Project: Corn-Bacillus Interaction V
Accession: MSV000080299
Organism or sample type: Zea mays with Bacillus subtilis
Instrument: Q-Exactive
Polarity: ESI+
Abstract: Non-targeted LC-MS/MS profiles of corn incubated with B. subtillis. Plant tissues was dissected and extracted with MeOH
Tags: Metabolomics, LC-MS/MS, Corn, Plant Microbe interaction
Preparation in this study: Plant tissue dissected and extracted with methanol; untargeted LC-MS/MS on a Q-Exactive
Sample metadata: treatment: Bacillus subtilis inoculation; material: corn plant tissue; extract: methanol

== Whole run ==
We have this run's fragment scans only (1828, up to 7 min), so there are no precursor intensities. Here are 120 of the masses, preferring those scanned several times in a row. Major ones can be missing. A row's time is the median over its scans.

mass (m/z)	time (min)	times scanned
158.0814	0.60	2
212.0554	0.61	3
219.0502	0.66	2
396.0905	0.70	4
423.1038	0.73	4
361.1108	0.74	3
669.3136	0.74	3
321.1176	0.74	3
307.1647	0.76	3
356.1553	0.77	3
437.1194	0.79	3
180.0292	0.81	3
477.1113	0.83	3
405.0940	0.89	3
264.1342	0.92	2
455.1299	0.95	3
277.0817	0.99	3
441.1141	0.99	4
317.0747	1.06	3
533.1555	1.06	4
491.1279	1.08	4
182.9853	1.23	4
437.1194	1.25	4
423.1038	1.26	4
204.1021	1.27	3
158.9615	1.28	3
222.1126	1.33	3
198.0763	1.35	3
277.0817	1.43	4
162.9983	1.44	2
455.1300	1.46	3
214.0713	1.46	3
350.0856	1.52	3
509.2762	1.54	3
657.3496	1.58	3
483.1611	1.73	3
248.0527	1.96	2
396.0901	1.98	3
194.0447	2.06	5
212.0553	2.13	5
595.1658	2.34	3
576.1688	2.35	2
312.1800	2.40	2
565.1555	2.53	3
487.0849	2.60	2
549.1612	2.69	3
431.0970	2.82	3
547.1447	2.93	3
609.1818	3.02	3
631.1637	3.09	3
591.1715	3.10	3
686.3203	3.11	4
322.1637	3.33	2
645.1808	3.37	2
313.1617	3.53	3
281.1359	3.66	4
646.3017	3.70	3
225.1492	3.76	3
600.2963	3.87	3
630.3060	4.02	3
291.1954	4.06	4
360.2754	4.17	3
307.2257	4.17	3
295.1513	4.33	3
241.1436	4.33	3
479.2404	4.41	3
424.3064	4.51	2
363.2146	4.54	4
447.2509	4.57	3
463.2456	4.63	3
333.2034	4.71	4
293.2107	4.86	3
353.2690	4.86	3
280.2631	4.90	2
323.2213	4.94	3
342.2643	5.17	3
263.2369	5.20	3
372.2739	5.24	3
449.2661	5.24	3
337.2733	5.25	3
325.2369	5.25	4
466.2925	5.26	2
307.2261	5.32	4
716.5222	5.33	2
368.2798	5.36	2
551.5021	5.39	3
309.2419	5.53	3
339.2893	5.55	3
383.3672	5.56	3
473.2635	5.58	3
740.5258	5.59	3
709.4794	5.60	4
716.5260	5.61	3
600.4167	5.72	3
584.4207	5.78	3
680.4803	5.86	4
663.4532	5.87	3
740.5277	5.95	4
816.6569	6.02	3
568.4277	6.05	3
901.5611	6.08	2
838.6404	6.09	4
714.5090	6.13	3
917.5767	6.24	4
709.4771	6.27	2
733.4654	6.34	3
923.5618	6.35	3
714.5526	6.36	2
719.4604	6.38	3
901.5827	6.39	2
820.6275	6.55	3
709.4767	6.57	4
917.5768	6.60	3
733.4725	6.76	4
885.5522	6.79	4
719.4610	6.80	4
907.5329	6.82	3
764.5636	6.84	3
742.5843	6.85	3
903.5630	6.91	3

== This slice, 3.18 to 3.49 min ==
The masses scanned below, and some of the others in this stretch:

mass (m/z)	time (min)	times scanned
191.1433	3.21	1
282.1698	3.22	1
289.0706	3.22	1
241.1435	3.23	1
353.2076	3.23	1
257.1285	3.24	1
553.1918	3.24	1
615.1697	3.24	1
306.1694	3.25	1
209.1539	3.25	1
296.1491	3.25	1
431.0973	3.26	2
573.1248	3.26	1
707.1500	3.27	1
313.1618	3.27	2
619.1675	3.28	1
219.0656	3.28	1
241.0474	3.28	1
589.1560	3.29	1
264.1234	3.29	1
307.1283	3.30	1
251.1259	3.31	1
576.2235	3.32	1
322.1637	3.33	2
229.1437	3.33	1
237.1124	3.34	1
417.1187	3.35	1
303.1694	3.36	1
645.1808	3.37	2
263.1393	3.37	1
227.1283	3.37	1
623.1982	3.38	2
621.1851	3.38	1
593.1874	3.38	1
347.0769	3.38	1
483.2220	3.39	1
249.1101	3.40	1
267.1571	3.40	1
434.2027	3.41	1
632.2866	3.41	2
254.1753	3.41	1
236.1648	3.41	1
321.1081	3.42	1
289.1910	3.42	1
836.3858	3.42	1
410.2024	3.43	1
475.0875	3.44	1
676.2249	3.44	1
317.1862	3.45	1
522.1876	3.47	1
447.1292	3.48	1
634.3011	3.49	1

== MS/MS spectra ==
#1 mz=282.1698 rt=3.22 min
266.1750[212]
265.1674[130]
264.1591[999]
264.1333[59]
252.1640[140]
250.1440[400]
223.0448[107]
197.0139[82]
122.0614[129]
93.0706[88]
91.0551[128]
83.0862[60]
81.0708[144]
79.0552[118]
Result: Composition C15H24NO4+; not identified further. Confidence 0.98.

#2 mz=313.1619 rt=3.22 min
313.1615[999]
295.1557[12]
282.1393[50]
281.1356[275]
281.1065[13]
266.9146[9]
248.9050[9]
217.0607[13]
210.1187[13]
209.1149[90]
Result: Mass differences fit CH4O to 281.1356. Ion C14H26NaO6+, likely [M+Na]+ of C14H26O6; structure open. Confidence 0.82.

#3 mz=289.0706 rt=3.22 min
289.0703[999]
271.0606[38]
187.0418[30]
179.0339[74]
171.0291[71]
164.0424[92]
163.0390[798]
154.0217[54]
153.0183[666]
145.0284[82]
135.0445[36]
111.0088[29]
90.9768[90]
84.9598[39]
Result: Putatively Eriodictyol (C15H12O6, [M+H]+): O=C1CC(c2ccc(O)c(O)c2)Oc2cc(O)cc(O)c21 Could also be 3-(3,4-Dihydroxyphenyl)-1-(2,4,6-trihydroxyphenyl)prop-2-en-1-one (O=C(C=Cc1ccc(O)c(O)c1)c1c(O)cc(O)cc1O).

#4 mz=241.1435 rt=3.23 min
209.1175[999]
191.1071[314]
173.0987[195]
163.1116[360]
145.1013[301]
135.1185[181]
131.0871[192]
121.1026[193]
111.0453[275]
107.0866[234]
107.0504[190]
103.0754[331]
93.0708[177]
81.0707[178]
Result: Ion C13H21O4+, likely [M+H]+ of C13H20O4; structure open. Confidence 0.96.
Ranked candidates for C13H20O4 [M+H]+: 0.10 methyl 7-(3-hydroxy-5-oxocyclopenten-1-yl)heptanoate, COC(=O)CCCCCCC1=CC(O)CC1=O; 0.03 methyl 7-(2,5-dioxocyclopentyl)heptanoate, COC(=O)CCCCCCC1C(=O)CCC1=O; 0.87 other

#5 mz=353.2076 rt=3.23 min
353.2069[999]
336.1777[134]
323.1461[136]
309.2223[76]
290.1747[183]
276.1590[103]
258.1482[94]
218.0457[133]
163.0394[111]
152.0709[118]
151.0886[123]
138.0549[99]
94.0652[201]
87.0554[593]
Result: Best ion formula, uncertain: C18H29N2O5+. Another ion of the same compound would help confirm this. Confidence 0.66.

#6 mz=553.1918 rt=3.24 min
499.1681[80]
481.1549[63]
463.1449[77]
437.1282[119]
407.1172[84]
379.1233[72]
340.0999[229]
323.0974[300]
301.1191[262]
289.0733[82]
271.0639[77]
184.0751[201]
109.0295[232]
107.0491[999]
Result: Ion C26H33O13+, likely [M+H]+ of C26H32O13; structure open. A better scan would help confirm this. Confidence 0.72.

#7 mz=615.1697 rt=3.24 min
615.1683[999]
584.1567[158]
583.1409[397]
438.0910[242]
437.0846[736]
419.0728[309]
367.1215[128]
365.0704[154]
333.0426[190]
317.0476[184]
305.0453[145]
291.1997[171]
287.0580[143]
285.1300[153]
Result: Fragments: 583.1409 C27H28NaO13+, 437.0846 C21H18NaO9+, 419.0728 C21H16NaO8+. Ion C28H32NaO14+, likely [M+Na]+ of C28H32O14; structure open. Confidence 0.94.

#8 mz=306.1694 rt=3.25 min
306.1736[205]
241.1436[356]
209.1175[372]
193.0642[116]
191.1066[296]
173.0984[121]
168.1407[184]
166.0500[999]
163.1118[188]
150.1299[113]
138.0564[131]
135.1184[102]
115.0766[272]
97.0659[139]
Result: Fragments: 241.1436 C13H21O4+, 209.1175 C12H17O3+, 191.1066 C12H15O2+, 166.0500 C8H8NO3+. Ion C17H24NO4+, likely [M+H]+ of C17H23NO4; structure open. Confidence 0.73.

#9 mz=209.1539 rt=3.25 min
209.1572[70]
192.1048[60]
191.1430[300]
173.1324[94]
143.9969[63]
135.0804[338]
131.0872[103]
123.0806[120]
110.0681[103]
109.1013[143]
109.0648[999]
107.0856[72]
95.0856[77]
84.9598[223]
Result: Mass differences fit H2O to 191.1430. Peaks explained: 191.1430 C13H19O+, 135.0804 C9H11O+, 109.1013 C8H13+, 109.0648 C7H9O+. Ion C13H21O2+, likely [M+H]+ of C13H20O2; structure open. Confidence 0.83.

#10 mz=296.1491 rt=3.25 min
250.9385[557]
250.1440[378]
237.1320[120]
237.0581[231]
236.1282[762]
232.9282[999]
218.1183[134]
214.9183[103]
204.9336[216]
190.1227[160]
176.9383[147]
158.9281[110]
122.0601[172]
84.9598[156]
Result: Mass differences fit CH2O2 to 250.1440, C2H4O2 to 236.1282. Ion C15H22NO5+, likely [M+H]+ of C15H21NO5; structure open. Some main peaks are unassigned, so the spectrum may be mixed.

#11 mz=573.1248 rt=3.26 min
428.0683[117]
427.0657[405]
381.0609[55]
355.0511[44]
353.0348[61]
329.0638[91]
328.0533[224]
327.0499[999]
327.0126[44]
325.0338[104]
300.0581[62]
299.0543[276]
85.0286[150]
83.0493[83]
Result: Mass differences fit C6H10O4 to 427.0657. Fragment formulas: 427.0657 C21H15O10+, 327.0499 C17H11O7+, 299.0543 C16H11O6+, 85.0286 C4H5O2+. Best ion formula, uncertain: C27H25O14+. Confidence 0.77.

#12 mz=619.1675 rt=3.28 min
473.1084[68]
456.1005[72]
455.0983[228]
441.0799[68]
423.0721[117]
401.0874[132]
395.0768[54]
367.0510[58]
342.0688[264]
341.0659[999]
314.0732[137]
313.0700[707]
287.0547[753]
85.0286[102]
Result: Low-mass fragments fit 85.0286 C4H5O2+. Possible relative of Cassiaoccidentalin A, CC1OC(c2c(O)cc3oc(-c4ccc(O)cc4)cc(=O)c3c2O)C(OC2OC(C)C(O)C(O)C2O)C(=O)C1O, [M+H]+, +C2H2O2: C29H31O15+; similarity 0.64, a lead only.

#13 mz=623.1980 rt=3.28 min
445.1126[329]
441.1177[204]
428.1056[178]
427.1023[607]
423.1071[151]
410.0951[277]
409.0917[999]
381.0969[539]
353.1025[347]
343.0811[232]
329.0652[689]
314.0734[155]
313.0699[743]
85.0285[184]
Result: Ion C29H35O15+, likely [M+H]+ of C29H34O15; structure open. Confidence 0.93.

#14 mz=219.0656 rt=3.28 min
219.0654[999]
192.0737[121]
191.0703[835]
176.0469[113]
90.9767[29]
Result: Ion C12H11O4+, likely [M+H]+ of C12H10O4; structure open. Confidence 0.97.
Ranked candidates for C12H10O4 [M+H]+: 0.09 4-hydroxy-7-methoxy-3-methylnaphthalene-1,2-dione, COc1ccc2c(c1)C(=O)C(=O)C(C)=C2O; 0.05 5-hydroxy-2-methoxy-7-methylnaphthalene-1,4-dione, COC1=CC(=O)c2c(O)cc(C)cc2C1=O; 0.04 8-Hydroxy-2-methoxy-6-methyl-1,4-naphthoquinone, COC1=CC(=O)c2cc(C)cc(O)c2C1=O; 0.82 other

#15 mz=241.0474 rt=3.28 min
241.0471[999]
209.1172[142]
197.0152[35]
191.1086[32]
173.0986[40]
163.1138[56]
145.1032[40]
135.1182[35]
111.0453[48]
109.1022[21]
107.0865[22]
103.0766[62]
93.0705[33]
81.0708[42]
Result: Appears at about the same time as scan 14, and the two masses fit one molecule, C12H10O4, as [M+H]+ there and [M+Na]+ here. That would make the ion C12H10NaO4+.

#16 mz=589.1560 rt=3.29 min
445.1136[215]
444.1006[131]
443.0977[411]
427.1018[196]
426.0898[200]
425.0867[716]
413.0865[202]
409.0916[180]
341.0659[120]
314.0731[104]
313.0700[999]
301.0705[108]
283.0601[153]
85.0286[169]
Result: Mass differences fit C6H10O4 to 443.0977, C6H10O5 to 427.1018, C6H12O6 to 409.0916. Best ion formula, uncertain: C28H29O14+. Confidence 0.81.

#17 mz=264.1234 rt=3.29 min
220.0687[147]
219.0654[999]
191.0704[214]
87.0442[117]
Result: Composition C14H18NO4+; not identified further. Confidence 0.99.

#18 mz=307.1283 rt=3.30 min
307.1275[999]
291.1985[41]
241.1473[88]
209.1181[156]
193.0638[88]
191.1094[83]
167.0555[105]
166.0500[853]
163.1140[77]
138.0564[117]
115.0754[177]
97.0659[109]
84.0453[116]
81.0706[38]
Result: Low-mass fragments fit 115.0754 C6H11O2+, 84.0453 C4H6NO+.

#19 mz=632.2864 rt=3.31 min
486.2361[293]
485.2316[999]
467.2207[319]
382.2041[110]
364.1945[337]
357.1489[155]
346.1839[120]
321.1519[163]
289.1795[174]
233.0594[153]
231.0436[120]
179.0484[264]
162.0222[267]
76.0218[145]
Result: Ion C28H46N3O11S+, likely [M+H]+ of C28H45N3O11S; structure open. A better scan would help confirm this. Confidence 0.78.

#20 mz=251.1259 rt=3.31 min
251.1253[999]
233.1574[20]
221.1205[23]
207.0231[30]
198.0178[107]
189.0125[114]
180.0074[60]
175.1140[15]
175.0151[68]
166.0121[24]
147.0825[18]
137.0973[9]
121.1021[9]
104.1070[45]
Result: Composition C12H20NaO4+; not identified further. Another ion of the same compound would help confirm this.

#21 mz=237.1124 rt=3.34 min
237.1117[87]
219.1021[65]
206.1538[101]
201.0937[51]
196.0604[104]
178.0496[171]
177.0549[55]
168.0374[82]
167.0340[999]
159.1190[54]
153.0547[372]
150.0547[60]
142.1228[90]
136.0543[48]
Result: Best ion formula, uncertain: C13H17O4+. Confidence 0.63.

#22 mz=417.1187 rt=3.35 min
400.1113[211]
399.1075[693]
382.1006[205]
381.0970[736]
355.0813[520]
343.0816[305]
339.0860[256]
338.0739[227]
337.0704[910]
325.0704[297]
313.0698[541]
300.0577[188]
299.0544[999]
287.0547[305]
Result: Mass differences fit H2O to 399.1075, 2 H2O to 381.0970. [M+H]+ of C21H20O9; a weak lead is CC1OC(c2c(O)cc(O)c3c(=O)cc(-c4ccc(O)c(O)c4)oc23)CC(O)C1O or something close to it. Confidence 0.51.
Ranked candidates for C21H20O9 [M+H]+: 0.13 CC1OC(c2c(O)cc(O)c3c(=O)cc(-c4ccc(O)c(O)c4)oc23)CC(O)C1O; 0.04 CC1OC(c2c(O)cc3oc(-c4ccc(O)c(O)c4)cc(=O)c3c2O)CC(O)C1O; 0.83 other

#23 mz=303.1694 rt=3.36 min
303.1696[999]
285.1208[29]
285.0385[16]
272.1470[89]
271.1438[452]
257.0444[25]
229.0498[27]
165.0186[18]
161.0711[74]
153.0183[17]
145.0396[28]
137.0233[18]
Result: Mass differences fit CH4O to 271.1438. Tentative formulas, best first: C17H23N2O3+, score 0.24.

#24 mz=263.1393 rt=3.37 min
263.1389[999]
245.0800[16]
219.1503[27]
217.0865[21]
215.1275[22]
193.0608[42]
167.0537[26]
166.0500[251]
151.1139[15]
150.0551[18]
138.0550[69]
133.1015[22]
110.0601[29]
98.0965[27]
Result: Mass differences fit CO2 to 219.1503. Best ion formula, uncertain: C14H19N2O3+. A better scan would help confirm this. Confidence 0.76.
Ranked candidates for C14H18N2O3 [M+H]+: 0.35 Methohexital, C=CCC1(C(C)C#CCC)C(=O)NC(=O)N(C)C1=O; 0.65 other

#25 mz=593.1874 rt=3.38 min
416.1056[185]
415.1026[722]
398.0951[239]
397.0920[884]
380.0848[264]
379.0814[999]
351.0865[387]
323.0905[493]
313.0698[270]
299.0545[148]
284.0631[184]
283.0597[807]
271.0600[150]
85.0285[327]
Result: Ion C28H33O14+, likely [M+H]+ of C28H32O14; structure open. Confidence 0.98.

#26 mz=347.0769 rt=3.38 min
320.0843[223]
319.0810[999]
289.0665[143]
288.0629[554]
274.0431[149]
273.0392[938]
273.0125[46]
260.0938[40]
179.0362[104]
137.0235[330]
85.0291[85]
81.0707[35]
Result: Mass differences fit CO to 319.0810. Low-mass fragments fit 85.0291 C4H5O2+. Tentative formulas, best first: C18H11N4O4+, score 0.11.

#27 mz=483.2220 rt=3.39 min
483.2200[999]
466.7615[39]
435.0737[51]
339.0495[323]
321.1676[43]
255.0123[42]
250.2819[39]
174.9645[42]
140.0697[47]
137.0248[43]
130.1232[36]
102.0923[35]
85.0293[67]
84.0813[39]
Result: Mass differences fit C6H10O5 to 321.1676. Low-mass fragments fit 130.1232 C7H16NO+, 85.0293 C4H5O2+, 84.0813 C5H10N+.

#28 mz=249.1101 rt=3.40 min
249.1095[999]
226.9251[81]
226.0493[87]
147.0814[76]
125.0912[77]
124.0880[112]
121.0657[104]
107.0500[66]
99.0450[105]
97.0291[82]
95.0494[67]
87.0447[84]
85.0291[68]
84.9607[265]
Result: Best ion formula, uncertain: C12H18NaO4+. A better scan would help confirm this. Confidence 0.81.

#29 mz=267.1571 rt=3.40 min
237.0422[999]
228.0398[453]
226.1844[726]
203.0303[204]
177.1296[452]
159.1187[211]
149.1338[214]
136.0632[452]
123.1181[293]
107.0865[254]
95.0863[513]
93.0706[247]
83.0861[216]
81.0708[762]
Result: Low-mass fragments fit 95.0863 C7H11+, 83.0861 C6H11+, 81.0708 C6H9+.

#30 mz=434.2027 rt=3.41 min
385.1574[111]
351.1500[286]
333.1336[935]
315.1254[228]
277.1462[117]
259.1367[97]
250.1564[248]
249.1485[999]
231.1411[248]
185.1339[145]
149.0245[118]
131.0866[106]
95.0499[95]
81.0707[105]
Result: Best ion formula, uncertain: C19H32NO10+. A better scan would help confirm this. Confidence 0.73.

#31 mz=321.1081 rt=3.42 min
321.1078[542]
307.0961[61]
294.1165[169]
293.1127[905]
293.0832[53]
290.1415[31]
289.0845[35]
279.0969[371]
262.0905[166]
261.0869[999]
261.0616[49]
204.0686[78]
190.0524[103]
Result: Mass differences fit CO to 293.1127, C2H2O to 279.0969, C2H4O2 to 261.0869. Fragment formulas: 293.1127 C14H17N2O5+, 279.0969 C13H15N2O5+, 261.0869 C13H13N2O4+. Ion C15H17N2O6+, likely [M+H]+ of C15H16N2O6; structure open. Confidence 0.74.

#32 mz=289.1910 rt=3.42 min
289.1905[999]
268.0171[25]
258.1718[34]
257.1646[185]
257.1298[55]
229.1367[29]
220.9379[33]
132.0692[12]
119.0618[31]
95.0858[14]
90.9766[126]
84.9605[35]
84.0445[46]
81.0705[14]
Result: Mass differences fit CH4O to 257.1646. Best ion formula, uncertain: C17H25N2O2+. A better scan would help confirm this.

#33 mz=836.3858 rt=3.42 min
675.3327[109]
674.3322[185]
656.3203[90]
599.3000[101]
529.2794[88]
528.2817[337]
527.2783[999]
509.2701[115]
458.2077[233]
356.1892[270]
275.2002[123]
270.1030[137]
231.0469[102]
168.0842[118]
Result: Mass differences fit C6H10O5 to 674.3322.

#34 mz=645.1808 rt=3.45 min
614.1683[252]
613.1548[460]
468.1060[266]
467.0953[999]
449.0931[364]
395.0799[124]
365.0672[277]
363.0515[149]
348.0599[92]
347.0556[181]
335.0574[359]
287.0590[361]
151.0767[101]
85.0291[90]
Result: Appears at about the same time as scan 13, and the two masses fit one molecule, C29H34O15, as [M+H]+ there and [M+Na]+ here. The ion is then C29H34NaO15+.

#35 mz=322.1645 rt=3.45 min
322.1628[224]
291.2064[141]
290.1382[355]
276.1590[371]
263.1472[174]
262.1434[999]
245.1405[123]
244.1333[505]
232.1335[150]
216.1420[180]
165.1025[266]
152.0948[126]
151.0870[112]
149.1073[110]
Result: Mass differences fit CH4O to 290.1382, CH2O2 to 276.1590, C2H4O2 to 262.1434. Assigned product ions: 262.1434 C15H20NO3+, 244.1333 C15H18NO2+. Ion C17H24NO5+, likely [M+H]+ of C17H23NO5; structure open. Confidence 0.84.

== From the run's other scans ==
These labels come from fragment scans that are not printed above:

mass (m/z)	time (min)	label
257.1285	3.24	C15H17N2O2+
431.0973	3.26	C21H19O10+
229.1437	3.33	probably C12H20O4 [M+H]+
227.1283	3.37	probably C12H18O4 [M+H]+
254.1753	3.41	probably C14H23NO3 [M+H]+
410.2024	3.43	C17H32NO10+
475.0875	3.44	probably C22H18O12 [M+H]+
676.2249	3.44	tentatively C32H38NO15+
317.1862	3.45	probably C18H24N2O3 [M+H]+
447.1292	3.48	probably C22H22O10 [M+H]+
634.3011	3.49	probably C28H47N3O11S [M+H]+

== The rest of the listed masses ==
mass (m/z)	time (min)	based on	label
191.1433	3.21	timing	probably [M+H-H2O]+ of the molecule that gives 209.1539 (C13H20O2)
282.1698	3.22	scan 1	C15H24NO4+
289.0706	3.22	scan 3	putatively Eriodictyol or an isomer, C15H12O6 [M+H]+
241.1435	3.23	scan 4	probably C13H20O4 [M+H]+
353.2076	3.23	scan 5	tentatively C18H29N2O5+
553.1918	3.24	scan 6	probably C26H32O13 [M+H]+
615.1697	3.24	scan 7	probably C28H32O14 [M+Na]+
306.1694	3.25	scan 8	probably C17H23NO4 [M+H]+
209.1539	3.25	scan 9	probably C13H20O2 [M+H]+
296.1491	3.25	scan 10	probably C15H21NO5 [M+H]+ (the spectrum may be mixed)
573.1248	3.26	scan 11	tentatively C27H25O14+
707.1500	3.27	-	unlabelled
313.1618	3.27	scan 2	probably C14H26O6 [M+Na]+
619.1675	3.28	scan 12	unlabelled
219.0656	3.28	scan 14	probably C12H10O4 [M+H]+
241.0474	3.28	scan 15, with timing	probably [M+Na]+ of the molecule that gives 219.0656 (C12H10O4)
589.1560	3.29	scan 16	tentatively C28H29O14+
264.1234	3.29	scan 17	C14H18NO4+
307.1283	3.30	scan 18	unlabelled
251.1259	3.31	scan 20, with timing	probably [M+Na]+ of the molecule that gives 229.1437 (C12H20O4)
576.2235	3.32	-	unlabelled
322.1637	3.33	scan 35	probably C17H23NO5 [M+H]+
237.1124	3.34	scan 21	tentatively C13H17O4+
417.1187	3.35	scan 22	tentatively CC1OC(c2c(O)cc(O)c3c(=O)cc(-c4ccc(O)c(O)c4)oc23)CC(O)C1O or an isomer, C21H20O9 [M+H]+
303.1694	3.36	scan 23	unlabelled
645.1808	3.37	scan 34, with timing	probably [M+Na]+ of the molecule that gives 623.1982 (C29H34O15)
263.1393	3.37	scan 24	tentatively C14H19N2O3+
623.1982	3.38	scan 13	probably C29H34O15 [M+H]+
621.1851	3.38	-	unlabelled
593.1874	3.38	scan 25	probably C28H32O14 [M+H]+
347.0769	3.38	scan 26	unlabelled
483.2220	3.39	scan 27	unlabelled
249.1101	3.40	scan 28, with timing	probably [M+Na]+ of the molecule that gives 227.1283 (C12H18O4)
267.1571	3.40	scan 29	unlabelled
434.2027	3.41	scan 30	tentatively C19H32NO10+
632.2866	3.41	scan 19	probably C28H45N3O11S [M+H]+
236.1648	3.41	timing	probably [M+H-H2O]+ of the molecule that gives 254.1753 (C14H23NO3)
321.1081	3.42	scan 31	probably C15H16N2O6 [M+H]+
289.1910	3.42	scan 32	tentatively C17H25N2O2+
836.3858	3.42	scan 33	unlabelled
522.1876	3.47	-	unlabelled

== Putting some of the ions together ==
- At 3.25 min, 2 masses probably come from one molecule, C13H20O2: 209.1539 [M+H]+ and 191.1433 [M+H-H2O]+.
- At 3.28 min, 2 masses probably come from one molecule, C12H10O4: 219.0656 [M+H]+ and 241.0474 [M+Na]+.
- At 3.33 min, 2 masses probably come from one molecule, C12H20O4: 229.1437 [M+H]+ and 251.1259 [M+Na]+.
- At 3.37 min, 2 masses probably come from one molecule, C12H18O4: 227.1283 [M+H]+ and 249.1101 [M+Na]+.
- At 3.38 min, 2 masses probably come from one molecule, C29H34O15: 623.1982 [M+H]+ and 645.1808 [M+Na]+.
- At 3.41 min, 2 masses probably come from one molecule, C14H23NO3: 254.1753 [M+H]+ and 236.1648 [M+H-H2O]+.